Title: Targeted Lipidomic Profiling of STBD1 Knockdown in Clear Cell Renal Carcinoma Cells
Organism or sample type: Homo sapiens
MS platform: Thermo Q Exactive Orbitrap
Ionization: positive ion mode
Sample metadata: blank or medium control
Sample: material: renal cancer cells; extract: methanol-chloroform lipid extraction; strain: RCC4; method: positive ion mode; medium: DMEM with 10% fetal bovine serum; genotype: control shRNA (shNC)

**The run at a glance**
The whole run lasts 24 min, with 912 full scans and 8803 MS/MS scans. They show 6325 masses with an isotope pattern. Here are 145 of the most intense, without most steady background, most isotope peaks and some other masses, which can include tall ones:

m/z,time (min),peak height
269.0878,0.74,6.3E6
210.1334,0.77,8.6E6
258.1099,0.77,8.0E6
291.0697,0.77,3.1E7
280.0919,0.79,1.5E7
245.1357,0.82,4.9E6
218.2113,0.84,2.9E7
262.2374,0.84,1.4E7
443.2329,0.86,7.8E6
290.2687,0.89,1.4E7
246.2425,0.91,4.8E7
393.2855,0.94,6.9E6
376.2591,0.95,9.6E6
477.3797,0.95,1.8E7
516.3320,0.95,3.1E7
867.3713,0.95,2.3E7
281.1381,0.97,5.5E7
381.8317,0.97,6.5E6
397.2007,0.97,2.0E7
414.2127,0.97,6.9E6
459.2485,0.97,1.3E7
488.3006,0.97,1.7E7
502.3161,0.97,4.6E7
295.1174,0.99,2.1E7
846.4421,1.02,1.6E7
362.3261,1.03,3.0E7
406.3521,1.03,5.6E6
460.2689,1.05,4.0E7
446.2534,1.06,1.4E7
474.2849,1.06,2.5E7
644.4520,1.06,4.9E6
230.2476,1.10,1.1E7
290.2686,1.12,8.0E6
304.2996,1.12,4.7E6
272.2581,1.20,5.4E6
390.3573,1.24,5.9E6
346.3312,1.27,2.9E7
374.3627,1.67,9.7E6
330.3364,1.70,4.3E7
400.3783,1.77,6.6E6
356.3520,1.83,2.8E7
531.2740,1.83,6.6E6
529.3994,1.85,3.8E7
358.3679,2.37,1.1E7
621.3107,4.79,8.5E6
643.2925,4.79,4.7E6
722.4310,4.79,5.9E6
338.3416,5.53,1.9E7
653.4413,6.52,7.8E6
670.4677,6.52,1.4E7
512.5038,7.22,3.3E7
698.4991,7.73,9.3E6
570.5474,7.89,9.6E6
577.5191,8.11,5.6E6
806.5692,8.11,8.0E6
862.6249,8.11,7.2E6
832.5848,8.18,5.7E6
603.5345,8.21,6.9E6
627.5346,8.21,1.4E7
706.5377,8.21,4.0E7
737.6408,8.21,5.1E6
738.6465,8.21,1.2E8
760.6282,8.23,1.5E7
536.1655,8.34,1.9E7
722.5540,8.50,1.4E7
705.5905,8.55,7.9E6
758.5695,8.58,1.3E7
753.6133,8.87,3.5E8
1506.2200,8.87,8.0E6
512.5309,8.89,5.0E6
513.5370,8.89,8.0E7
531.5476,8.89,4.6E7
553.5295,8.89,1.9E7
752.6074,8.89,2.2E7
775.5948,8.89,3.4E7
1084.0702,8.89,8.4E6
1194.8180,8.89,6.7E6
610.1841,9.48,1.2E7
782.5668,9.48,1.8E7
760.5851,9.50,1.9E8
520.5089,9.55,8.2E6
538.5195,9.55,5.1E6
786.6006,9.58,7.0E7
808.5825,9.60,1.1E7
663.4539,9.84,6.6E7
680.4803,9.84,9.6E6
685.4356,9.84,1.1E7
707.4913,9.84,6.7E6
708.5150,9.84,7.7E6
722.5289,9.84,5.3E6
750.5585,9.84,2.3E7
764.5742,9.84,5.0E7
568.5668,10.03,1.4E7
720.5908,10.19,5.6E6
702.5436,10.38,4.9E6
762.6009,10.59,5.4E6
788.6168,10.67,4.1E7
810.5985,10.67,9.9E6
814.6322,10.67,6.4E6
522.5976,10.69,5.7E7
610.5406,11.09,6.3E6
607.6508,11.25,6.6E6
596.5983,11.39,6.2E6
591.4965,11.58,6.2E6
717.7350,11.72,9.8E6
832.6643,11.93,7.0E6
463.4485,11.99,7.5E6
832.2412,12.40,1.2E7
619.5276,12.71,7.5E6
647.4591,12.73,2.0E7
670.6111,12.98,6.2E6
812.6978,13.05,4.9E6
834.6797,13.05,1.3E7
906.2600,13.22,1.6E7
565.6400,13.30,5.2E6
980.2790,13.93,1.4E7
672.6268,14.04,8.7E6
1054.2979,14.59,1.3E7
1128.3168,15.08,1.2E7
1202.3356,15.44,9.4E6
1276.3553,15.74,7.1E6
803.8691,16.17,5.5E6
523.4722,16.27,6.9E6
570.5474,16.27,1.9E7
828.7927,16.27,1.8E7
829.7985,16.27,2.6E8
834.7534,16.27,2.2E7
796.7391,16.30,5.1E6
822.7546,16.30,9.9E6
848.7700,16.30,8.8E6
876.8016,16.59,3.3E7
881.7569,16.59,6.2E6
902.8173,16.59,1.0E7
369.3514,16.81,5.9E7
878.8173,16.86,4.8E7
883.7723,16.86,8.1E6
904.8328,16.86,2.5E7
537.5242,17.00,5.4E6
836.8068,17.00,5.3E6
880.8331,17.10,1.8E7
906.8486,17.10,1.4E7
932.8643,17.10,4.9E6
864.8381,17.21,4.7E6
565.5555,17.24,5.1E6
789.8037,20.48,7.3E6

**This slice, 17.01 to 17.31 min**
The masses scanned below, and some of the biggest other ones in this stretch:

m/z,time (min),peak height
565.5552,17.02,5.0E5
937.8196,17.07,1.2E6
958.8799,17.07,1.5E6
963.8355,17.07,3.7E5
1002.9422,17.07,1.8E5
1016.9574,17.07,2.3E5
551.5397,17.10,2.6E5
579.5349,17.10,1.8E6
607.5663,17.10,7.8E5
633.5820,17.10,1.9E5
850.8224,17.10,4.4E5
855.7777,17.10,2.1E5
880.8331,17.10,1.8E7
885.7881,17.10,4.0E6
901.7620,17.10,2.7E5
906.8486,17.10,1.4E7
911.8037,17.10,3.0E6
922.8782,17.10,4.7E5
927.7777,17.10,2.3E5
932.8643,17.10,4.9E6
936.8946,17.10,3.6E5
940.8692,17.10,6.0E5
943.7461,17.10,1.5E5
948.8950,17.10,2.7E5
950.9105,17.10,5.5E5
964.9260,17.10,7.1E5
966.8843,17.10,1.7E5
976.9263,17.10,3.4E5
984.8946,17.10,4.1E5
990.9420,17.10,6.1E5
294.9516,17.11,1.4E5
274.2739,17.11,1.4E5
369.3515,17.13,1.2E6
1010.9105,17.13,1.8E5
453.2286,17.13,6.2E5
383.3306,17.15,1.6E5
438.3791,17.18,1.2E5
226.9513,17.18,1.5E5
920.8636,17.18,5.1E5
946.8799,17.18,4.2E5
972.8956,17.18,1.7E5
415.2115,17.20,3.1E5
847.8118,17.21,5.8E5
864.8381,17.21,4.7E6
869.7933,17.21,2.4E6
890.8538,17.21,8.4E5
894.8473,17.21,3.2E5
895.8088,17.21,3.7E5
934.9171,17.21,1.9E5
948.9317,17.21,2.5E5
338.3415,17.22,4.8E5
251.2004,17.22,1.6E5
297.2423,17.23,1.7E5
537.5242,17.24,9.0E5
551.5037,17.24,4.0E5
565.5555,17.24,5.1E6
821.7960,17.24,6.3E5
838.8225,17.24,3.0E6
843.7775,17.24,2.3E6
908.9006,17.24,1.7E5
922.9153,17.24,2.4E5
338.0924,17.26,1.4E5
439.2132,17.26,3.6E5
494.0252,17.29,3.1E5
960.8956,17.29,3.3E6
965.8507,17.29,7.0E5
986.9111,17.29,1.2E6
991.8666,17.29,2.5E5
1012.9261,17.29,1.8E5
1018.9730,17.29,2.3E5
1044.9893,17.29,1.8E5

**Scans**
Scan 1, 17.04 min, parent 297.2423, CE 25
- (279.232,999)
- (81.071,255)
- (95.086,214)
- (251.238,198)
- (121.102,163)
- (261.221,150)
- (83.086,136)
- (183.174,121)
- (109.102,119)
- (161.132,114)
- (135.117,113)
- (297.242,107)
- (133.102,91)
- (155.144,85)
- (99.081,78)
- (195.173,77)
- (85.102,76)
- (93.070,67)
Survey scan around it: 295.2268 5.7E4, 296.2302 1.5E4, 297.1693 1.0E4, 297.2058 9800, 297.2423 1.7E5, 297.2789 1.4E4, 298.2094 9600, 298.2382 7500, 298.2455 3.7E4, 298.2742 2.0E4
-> The ion is C18H33O3+.
Peaks: 81.071: C6H9+ | 83.086: C6H11+ | 85.102: C6H13+ | 93.070: C7H9+ | 95.086: C7H11+ | 99.081: C6H11O+ | 109.102: C8H13+ | 121.102: C9H13+ | 133.102: C10H13+ | 135.117: C10H15+ | 155.144: C10H19O+ | 161.132: C12H17+ | 251.238: C17H31O+ | 297.242: C18H33O3+ (precursor)

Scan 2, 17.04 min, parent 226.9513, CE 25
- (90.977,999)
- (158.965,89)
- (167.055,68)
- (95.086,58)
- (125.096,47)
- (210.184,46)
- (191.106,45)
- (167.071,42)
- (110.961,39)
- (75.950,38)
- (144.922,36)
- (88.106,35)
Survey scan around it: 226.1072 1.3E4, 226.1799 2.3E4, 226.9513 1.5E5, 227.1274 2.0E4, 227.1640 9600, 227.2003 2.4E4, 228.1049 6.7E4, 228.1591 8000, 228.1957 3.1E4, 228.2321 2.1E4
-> Likely salt cluster ion.

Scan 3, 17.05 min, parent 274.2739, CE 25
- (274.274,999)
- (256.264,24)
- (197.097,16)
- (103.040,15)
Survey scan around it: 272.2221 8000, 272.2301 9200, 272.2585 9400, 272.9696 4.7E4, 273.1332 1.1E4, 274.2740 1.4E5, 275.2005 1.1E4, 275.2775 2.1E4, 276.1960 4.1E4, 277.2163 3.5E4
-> The ion is C16H36NO2+.

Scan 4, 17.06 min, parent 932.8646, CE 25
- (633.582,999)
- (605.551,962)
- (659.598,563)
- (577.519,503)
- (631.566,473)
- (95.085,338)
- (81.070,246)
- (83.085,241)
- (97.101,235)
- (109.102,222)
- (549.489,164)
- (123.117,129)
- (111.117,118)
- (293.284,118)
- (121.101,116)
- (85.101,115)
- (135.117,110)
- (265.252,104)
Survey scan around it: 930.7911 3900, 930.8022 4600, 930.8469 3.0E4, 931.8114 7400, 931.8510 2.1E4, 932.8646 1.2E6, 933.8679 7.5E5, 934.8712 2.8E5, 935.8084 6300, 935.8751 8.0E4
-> triacylglycerol; TG 56:2; C59H110O6; [M+NH4]+.
Peaks: 81.070: C6H9+ | 83.085: C6H11+ | 85.101: C6H13+ | 95.085: C7H11+ | 109.102: C8H13+ | 111.117: C8H15+ | 121.101: C9H13+ | 123.117: C9H15+ | 135.117: C10H15+ | 549.489: C35H65O4+

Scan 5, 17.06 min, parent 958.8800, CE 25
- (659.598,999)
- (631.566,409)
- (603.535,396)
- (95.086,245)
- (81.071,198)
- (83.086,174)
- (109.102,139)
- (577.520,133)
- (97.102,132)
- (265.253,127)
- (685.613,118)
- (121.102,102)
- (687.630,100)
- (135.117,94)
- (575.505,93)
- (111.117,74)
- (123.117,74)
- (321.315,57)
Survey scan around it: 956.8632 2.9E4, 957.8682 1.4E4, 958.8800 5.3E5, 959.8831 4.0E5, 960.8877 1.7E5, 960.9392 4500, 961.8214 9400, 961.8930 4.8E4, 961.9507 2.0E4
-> [M+NH4]+ of TG 58:3, C61H112O6 (rule-based lipid annotation).
Peaks: 81.071: C6H9+ | 83.086: C6H11+ | 95.086: C7H11+ | 97.102: C7H13+ | 109.102: C8H13+ | 111.117: C8H15+ | 121.102: C9H13+ | 123.117: C9H15+ | 135.117: C10H15+ | 265.253: C18H33O+ | 575.505: C37H67O4+ | 687.630: C45H83O4+

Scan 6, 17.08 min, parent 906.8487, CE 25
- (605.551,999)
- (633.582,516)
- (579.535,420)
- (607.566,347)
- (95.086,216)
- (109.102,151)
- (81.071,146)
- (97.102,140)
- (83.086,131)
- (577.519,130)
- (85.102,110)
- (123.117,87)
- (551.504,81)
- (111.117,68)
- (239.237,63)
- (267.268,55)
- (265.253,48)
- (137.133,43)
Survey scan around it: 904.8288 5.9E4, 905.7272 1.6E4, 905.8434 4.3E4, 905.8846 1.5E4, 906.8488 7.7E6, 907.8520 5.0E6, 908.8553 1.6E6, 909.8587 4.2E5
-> [M+NH4]+ of TG 54:1, C57H108O6 (rule-based lipid annotation).
Peaks: 81.071: C6H9+ | 83.086: C6H11+ | 85.102: C6H13+ | 95.086: C7H11+ | 97.102: C7H13+ | 109.102: C8H13+ | 111.117: C8H15+ | 123.117: C9H15+ | 137.133: C10H17+

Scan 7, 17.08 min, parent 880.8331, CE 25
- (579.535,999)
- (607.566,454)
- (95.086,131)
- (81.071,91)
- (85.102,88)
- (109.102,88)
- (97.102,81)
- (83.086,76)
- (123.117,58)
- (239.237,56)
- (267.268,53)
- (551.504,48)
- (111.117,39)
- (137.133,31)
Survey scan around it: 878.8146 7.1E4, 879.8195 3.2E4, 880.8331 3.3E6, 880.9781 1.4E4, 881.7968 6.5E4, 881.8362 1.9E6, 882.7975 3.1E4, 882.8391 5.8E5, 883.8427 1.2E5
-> Level 3: TG 52:0 | C55H106O6 | [M+NH4]+.
Peaks: 81.071: C6H9+ | 83.086: C6H11+ | 85.102: C6H13+ | 95.086: C7H11+ | 97.102: C7H13+ | 109.102: C8H13+ | 123.117: C9H15+

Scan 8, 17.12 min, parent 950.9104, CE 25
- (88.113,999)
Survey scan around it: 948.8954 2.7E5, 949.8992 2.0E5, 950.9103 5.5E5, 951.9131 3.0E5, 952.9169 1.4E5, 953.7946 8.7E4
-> Best ion formula, uncertain: C60H120NO6+. Likely class: Glycerolipids.

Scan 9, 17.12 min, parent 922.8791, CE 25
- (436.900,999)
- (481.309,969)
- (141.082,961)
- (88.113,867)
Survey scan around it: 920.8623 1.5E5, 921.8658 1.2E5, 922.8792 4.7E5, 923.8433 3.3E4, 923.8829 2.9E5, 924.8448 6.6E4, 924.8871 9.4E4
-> Best ion formula, uncertain: C58H116NO6+. Some main peaks are unassigned, so the spectrum may be mixed.

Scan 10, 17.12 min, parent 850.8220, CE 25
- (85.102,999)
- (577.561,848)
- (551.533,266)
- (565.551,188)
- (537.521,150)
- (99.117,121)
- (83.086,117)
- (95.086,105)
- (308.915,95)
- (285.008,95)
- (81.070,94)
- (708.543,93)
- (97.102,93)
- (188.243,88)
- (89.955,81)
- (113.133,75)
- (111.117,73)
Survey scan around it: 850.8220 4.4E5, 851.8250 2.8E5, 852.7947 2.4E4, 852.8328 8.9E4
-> Likely formula C54H104O5 ([M+NH4]+, ion C54H108NO5+).

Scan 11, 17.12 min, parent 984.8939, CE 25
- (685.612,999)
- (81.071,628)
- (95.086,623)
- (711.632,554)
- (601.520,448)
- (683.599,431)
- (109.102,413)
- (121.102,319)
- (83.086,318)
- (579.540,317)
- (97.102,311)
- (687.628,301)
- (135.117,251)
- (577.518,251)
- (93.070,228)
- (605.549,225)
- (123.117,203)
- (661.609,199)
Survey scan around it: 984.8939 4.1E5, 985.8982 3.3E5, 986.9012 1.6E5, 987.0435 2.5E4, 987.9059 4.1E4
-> The ion is C63H118NO6+. Likely class: Glycerolipids.
Peaks: 81.071: C6H9+ | 83.086: C6H11+ | 93.070: C7H9+ | 95.086: C7H11+ | 97.102: C7H13+ | 109.102: C8H13+ | 121.102: C9H13+ | 123.117: C9H15+ | 135.117: C10H15+ | 579.540: C40H69NO+• | 601.520: C39H69O4+ | 683.599: C45H79O4+ | 711.632: C47H83O4+

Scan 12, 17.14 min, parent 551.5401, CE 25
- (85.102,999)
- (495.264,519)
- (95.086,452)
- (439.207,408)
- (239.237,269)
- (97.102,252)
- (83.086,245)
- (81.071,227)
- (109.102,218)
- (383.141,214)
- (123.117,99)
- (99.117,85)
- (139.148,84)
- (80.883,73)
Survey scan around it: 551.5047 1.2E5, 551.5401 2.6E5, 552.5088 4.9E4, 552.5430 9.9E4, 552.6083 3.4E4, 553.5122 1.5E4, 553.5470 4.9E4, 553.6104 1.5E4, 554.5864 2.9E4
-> The ion is C36H71O3+.
Peaks: 81.071: C6H9+ | 83.086: C6H11+ | 85.102: C6H13+ | 95.086: C7H11+ | 97.102: C7H13+ | 99.117: C7H15+ | 109.102: C8H13+ | 123.117: C9H15+ | 139.148: C10H19+

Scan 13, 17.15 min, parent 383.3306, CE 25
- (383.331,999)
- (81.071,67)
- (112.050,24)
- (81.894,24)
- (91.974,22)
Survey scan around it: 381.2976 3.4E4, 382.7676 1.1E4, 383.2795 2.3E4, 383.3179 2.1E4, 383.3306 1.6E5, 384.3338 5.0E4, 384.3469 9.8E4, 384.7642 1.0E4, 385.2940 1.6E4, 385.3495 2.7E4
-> The ion is C27H43O+. A better scan would help confirm this.

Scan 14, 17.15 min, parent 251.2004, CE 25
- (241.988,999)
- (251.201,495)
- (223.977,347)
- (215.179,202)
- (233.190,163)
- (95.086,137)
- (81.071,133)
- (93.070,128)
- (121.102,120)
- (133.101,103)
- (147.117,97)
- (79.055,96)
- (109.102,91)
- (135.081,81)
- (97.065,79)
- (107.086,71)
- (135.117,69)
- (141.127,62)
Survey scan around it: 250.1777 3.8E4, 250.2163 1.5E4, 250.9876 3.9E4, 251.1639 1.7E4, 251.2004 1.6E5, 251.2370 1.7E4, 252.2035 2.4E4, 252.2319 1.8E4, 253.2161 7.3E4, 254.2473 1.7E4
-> The ion is C16H27O2+.

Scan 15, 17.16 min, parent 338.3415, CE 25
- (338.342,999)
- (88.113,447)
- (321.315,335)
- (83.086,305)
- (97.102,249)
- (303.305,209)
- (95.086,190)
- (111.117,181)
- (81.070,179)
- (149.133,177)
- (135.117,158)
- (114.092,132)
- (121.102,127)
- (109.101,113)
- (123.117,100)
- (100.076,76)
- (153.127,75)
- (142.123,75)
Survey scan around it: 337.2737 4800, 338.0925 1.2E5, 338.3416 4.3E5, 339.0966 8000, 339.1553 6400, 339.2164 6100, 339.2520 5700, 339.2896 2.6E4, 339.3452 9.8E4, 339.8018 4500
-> Likely formula C22H43NO ([M+H]+, ion C22H44NO+). Likely class: Fatty Acyls.
Peaks: 81.070: C6H9+ | 83.086: C6H11+ | 88.113: C5H14N+ | 95.086: C7H11+ | 97.102: C7H13+ | 100.076: C5H10NO+ | 109.101: C8H13+ | 111.117: C8H15+ | 114.092: C6H12NO+ | 121.102: C9H13+ | 123.117: C9H15+ | 135.117: C10H15+ | 142.123: C8H16NO+ | 149.133: C11H17+ | 153.127: C10H17O+ | 338.342: C22H44NO+ (precursor)

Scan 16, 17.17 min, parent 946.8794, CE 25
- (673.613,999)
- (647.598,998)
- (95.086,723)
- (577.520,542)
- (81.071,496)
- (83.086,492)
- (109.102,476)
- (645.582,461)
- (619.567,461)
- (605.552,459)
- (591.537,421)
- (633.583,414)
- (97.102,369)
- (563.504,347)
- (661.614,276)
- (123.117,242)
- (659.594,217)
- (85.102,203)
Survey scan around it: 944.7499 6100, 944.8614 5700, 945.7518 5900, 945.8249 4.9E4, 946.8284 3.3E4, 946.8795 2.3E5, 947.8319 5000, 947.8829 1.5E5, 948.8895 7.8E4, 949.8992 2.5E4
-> Lipid: TG 57:2 (C60H112O6, [M+NH4]+).
Peaks: 81.071: C6H9+ | 83.086: C6H11+ | 85.102: C6H13+ | 95.086: C7H11+ | 97.102: C7H13+ | 109.102: C8H13+ | 123.117: C9H15+ | 577.520: C37H69O4+ | 591.537: C38H71O4+ | 605.552: C39H73O4+ | 633.583: C41H77O4+

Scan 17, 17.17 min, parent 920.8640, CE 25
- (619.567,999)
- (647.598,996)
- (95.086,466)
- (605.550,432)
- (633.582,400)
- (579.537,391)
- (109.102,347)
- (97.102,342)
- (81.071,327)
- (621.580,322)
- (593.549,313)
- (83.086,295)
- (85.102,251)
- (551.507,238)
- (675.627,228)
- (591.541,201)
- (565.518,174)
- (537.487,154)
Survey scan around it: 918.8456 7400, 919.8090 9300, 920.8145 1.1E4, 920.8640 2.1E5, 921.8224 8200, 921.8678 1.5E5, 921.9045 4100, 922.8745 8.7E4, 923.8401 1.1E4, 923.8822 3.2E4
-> [M+NH4]+ of TG 55:1, C58H110O6 (rule-based lipid annotation).
Peaks: 81.071: C6H9+ | 83.086: C6H11+ | 85.102: C6H13+ | 95.086: C7H11+ | 97.102: C7H13+ | 109.102: C8H13+ | 551.507: C35H67O4+ | 579.537: C37H71O4+ | 647.598: C42H79O4+

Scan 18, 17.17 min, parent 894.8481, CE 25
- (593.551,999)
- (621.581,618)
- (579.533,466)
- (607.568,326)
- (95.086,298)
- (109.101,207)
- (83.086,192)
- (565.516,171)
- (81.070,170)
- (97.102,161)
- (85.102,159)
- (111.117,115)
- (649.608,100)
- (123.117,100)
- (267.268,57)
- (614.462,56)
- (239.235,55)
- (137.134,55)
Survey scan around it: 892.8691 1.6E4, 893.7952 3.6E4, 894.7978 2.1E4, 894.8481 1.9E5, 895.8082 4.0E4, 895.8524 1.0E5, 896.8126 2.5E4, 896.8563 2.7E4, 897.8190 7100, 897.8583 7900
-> Level 3: TG 53:0 | C56H108O6 | [M+NH4]+.
Peaks: 81.070: C6H9+ | 83.086: C6H11+ | 85.102: C6H13+ | 95.086: C7H11+ | 97.102: C7H13+ | 109.101: C8H13+ | 111.117: C8H15+ | 123.117: C9H15+ | 137.134: C10H17+ | 607.568: C39H75O4+

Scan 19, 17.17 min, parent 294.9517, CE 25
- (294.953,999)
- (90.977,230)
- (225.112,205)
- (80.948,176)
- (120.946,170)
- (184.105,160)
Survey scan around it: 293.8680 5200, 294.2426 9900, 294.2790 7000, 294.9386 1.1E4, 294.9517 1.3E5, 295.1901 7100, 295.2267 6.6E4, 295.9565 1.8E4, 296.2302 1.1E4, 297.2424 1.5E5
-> Likely inorganic or metal-containing ion.

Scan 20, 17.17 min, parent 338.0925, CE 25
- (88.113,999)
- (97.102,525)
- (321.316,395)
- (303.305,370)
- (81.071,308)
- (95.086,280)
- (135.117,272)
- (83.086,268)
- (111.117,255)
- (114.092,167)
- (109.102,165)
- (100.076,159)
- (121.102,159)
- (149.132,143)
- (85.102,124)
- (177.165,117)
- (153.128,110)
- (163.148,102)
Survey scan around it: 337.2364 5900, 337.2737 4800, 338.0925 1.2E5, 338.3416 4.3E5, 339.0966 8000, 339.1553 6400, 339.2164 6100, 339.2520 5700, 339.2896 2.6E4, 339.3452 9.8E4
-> Low-mass fragments fit 135.117 C10H15+, 121.102 C9H13+, 114.092 C6H12NO+, 111.117 C8H15+, 109.102 C8H13+, 100.076 C5H10NO+, 97.102 C7H13+, 95.086 C7H11+, 88.113 C5H14N+, 85.102 C6H13+, 83.086 C6H11+, 81.071 C6H9+. Formula: undetermined. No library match. The spectrum may be mixed.

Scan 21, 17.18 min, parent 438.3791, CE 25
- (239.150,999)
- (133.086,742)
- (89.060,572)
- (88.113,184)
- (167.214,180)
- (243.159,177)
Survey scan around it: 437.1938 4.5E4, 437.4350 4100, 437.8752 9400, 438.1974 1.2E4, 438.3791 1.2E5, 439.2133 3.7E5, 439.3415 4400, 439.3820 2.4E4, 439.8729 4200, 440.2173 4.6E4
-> Likely formula C23H48O6 ([M+NH4]+, ion C23H52NO6+). Likely class: Organooxygen compounds.
Peaks: 239.150: C10H23O6+

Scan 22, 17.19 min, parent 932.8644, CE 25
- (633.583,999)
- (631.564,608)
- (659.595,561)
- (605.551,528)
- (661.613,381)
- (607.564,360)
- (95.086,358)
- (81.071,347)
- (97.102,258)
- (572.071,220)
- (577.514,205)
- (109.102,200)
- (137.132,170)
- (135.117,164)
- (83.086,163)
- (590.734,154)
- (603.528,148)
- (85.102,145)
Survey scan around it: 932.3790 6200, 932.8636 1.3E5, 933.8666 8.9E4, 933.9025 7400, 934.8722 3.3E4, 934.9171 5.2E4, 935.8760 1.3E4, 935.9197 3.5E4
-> Likely formula C59H110O6 ([M+NH4]+, ion C59H114NO6+).

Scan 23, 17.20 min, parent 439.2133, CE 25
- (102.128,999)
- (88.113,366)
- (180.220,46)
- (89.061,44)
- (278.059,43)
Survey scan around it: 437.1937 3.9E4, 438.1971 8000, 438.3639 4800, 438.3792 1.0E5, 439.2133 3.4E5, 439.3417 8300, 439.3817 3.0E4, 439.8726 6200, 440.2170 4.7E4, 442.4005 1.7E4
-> Low-mass fragments fit 102.128 C6H16N+, 88.113 C5H14N+. Ranked ion formulas (unconfirmed): C27H27N4O2+ 0.38. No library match.

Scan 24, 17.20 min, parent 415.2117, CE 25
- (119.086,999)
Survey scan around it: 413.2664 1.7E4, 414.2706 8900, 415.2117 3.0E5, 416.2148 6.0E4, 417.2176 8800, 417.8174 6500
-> Best ion formula, uncertain: C24H31O6+.
Peaks: 119.086: C9H11+

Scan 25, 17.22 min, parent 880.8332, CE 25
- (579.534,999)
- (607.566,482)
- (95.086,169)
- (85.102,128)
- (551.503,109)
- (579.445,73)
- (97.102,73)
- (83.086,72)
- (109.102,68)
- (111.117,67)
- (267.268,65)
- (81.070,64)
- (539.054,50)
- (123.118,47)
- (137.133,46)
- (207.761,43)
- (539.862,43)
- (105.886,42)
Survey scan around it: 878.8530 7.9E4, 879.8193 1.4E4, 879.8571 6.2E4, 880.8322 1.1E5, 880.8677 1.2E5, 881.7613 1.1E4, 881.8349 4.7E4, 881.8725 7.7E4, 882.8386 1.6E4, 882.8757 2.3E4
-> The ion is C55H110NO6+. The spectrum may be mixed.

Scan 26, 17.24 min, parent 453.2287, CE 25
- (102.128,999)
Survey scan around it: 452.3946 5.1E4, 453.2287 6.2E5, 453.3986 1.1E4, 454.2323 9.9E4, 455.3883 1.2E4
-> Low-mass fragments fit 102.128 C6H16N+. Ranked ion formulas (unconfirmed): C28H29N4O2+ 0.28. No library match.

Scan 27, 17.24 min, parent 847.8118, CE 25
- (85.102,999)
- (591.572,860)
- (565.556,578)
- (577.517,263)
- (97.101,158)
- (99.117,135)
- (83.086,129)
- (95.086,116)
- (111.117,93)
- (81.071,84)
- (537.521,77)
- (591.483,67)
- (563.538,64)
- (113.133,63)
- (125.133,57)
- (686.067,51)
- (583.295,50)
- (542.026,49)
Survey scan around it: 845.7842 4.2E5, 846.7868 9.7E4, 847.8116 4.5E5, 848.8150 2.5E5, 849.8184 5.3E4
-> Best ion formula, uncertain: C55H107O5+.
Peaks: 81.071: C6H9+ | 83.086: C6H11+ | 85.102: C6H13+ | 95.086: C7H11+ | 97.101: C7H13+ | 99.117: C7H15+ | 111.117: C8H15+ | 113.133: C8H17+ | 125.133: C9H17+ | 591.572: C39H75O3+

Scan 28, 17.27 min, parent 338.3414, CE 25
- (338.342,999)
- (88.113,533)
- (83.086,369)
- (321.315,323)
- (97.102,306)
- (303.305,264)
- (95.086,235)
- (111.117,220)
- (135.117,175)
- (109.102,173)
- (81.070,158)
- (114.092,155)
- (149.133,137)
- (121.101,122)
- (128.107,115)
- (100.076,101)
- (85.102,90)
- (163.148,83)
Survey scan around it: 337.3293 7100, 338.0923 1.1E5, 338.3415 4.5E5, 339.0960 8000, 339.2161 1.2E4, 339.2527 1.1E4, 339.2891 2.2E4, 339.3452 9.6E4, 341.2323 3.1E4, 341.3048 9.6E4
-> Likely formula C22H43NO ([M+H]+, ion C22H44NO+). Likely class: Fatty Acyls.
Peaks: 81.070: C6H9+ | 83.086: C6H11+ | 85.102: C6H13+ | 88.113: C5H14N+ | 95.086: C7H11+ | 97.102: C7H13+ | 100.076: C5H10NO+ | 109.102: C8H13+ | 111.117: C8H15+ | 114.092: C6H12NO+ | 121.101: C9H13+ | 128.107: C7H14NO+ | 135.117: C10H15+ | 149.133: C11H17+ | 163.148: C12H19+ | 338.342: C22H44NO+ (precursor)

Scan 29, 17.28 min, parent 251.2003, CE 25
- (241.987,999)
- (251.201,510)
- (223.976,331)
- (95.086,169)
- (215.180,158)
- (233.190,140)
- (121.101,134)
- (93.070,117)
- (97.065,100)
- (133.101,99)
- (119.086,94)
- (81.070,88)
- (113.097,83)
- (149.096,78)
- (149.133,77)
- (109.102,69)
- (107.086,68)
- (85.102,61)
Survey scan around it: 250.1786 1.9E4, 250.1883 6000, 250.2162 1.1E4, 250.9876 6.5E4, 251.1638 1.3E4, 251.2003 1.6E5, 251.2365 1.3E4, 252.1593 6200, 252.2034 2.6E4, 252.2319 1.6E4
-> The ion is C16H27O2+.

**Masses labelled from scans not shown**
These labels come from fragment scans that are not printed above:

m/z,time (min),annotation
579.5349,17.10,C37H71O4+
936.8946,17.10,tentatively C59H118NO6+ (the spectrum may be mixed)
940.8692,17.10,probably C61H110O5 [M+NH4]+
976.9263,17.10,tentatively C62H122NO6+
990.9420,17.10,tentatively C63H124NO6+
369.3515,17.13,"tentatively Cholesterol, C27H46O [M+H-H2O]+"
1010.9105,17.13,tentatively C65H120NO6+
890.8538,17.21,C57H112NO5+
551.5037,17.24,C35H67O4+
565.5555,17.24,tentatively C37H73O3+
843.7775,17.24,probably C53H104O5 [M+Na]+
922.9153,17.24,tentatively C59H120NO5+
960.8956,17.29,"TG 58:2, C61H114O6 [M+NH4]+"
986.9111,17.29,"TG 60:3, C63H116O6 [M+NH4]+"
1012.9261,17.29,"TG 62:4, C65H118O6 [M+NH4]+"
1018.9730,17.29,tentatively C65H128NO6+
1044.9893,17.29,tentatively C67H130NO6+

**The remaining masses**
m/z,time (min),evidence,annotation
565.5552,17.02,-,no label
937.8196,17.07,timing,probably [M+Na]+ of the molecule that gives 932.8643 (TG 56:2)
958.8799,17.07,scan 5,"TG 58:3, C61H112O6 [M+NH4]+"
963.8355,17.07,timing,probably [M+Na]+ of the molecule that gives 958.8799 (TG 58:3)
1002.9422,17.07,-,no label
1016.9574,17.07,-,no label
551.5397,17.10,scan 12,C36H71O3+
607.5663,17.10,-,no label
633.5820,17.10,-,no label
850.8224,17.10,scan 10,probably C54H104O5 [M+NH4]+
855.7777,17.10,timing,probably [M+Na]+ of the molecule that gives 850.8224 (C54H104O5)
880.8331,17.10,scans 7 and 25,"TG 52:0, C55H106O6 [M+NH4]+"
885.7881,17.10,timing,probably [M+Na]+ of the molecule that gives 880.8331 (TG 52:0)
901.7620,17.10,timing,probably [M+K]+ of the molecule that gives 880.8331 (TG 52:0)
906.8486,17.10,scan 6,"TG 54:1, C57H108O6 [M+NH4]+"
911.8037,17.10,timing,probably [M+Na]+ of the molecule that gives 906.8486 (TG 54:1)
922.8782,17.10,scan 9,tentatively C58H116NO6+ (the spectrum may be mixed)
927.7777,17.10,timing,probably [M+K]+ of the molecule that gives 906.8486 (TG 54:1)
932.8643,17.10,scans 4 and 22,"TG 56:2, C59H110O6 [M+NH4]+"
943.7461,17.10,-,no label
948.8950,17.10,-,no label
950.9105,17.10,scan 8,tentatively C60H120NO6+
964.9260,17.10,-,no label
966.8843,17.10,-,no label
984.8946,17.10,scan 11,C63H118NO6+
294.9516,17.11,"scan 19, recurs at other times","probably an inorganic or metal-containing ion (perhaps background, or a peak's tail)"
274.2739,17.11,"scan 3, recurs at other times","probably C16H36NO2+ (perhaps background, or a peak's tail)"
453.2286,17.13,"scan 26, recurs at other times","no label (perhaps background, or a peak's tail)"
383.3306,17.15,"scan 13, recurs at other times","probably C27H43O+ (perhaps background, or a peak's tail)"
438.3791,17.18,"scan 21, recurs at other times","probably C23H48O6 [M+NH4]+ (perhaps background, or a peak's tail)"
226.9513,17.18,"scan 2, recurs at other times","probably a salt cluster ion (perhaps background, or a peak's tail)"
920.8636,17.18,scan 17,"TG 55:1, C58H110O6 [M+NH4]+"
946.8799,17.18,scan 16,"TG 57:2, C60H112O6 [M+NH4]+"
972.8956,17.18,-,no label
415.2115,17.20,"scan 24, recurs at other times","tentatively C24H31O6+ (perhaps background, or a peak's tail)"
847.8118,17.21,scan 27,"tentatively C55H107O5+, which with 869.7933 and 864.8381 fits [M+H]+ of C55H106O5"
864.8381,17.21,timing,probably [M+NH4]+ of the molecule that gives 847.8118 (tentatively C55H106O5)
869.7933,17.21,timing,probably [M+Na]+ of the molecule that gives 847.8118 (tentatively C55H106O5)
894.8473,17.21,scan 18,"TG 53:0, C56H108O6 [M+NH4]+"
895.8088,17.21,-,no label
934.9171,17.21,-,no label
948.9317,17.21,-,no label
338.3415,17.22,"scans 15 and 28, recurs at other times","probably C22H43NO [M+H]+ (perhaps background, or a peak's tail)"
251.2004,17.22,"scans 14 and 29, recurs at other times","probably C16H27O2+ (perhaps background, or a peak's tail)"
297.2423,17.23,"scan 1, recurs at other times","C18H33O3+ (perhaps background, or a peak's tail)"
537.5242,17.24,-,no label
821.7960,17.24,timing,probably [M+H]+ of the molecule that gives 843.7775 (C53H104O5)
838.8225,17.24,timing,probably [M+NH4]+ of the molecule that gives 843.7775 (C53H104O5)
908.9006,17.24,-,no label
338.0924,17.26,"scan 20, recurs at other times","no label (perhaps background, or a peak's tail)"
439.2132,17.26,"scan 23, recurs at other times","no label (perhaps background, or a peak's tail)"
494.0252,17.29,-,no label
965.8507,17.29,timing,probably [M+Na]+ of the molecule that gives 960.8956 (TG 58:2)
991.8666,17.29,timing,probably [M+Na]+ of the molecule that gives 986.9111 (TG 60:3)

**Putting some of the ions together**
- At 17.07 min, 2 masses probably come from one molecule, TG 58:3 (C61H112O6): 958.8799 [M+NH4]+ and 963.8355 [M+Na]+.
- At 17.10 min, 3 masses probably come from one molecule, TG 52:0 (C55H106O6): 880.8331 [M+NH4]+, 885.7881 [M+Na]+ and 901.7620 [M+K]+.
- At 17.10 min, 3 masses probably come from one molecule, TG 54:1 (C57H108O6): 906.8486 [M+NH4]+, 911.8037 [M+Na]+ and 927.7777 [M+K]+.
- At 17.10 min, 2 masses probably come from one molecule, TG 56:2 (C59H110O6): 932.8643 [M+NH4]+ and 937.8196 [M+Na]+.
- At 17.10 min, 2 masses probably come from one molecule, C54H104O5: 850.8224 [M+NH4]+ and 855.7777 [M+Na]+.
- At 17.21 min, 3 masses probably come from one molecule, C55H106O5: 847.8118 [M+H]+, 869.7933 [M+Na]+ and 864.8381 [M+NH4]+.
- At 17.24 min, 3 masses probably come from one molecule, C53H104O5: 843.7775 [M+Na]+, 821.7960 [M+H]+ and 838.8225 [M+NH4]+.
- At 17.29 min, 2 masses probably come from one molecule, TG 58:2 (C61H114O6): 960.8956 [M+NH4]+ and 965.8507 [M+Na]+.
- At 17.29 min, 2 masses probably come from one molecule, TG 60:3 (C63H116O6): 986.9111 [M+NH4]+ and 991.8666 [M+Na]+.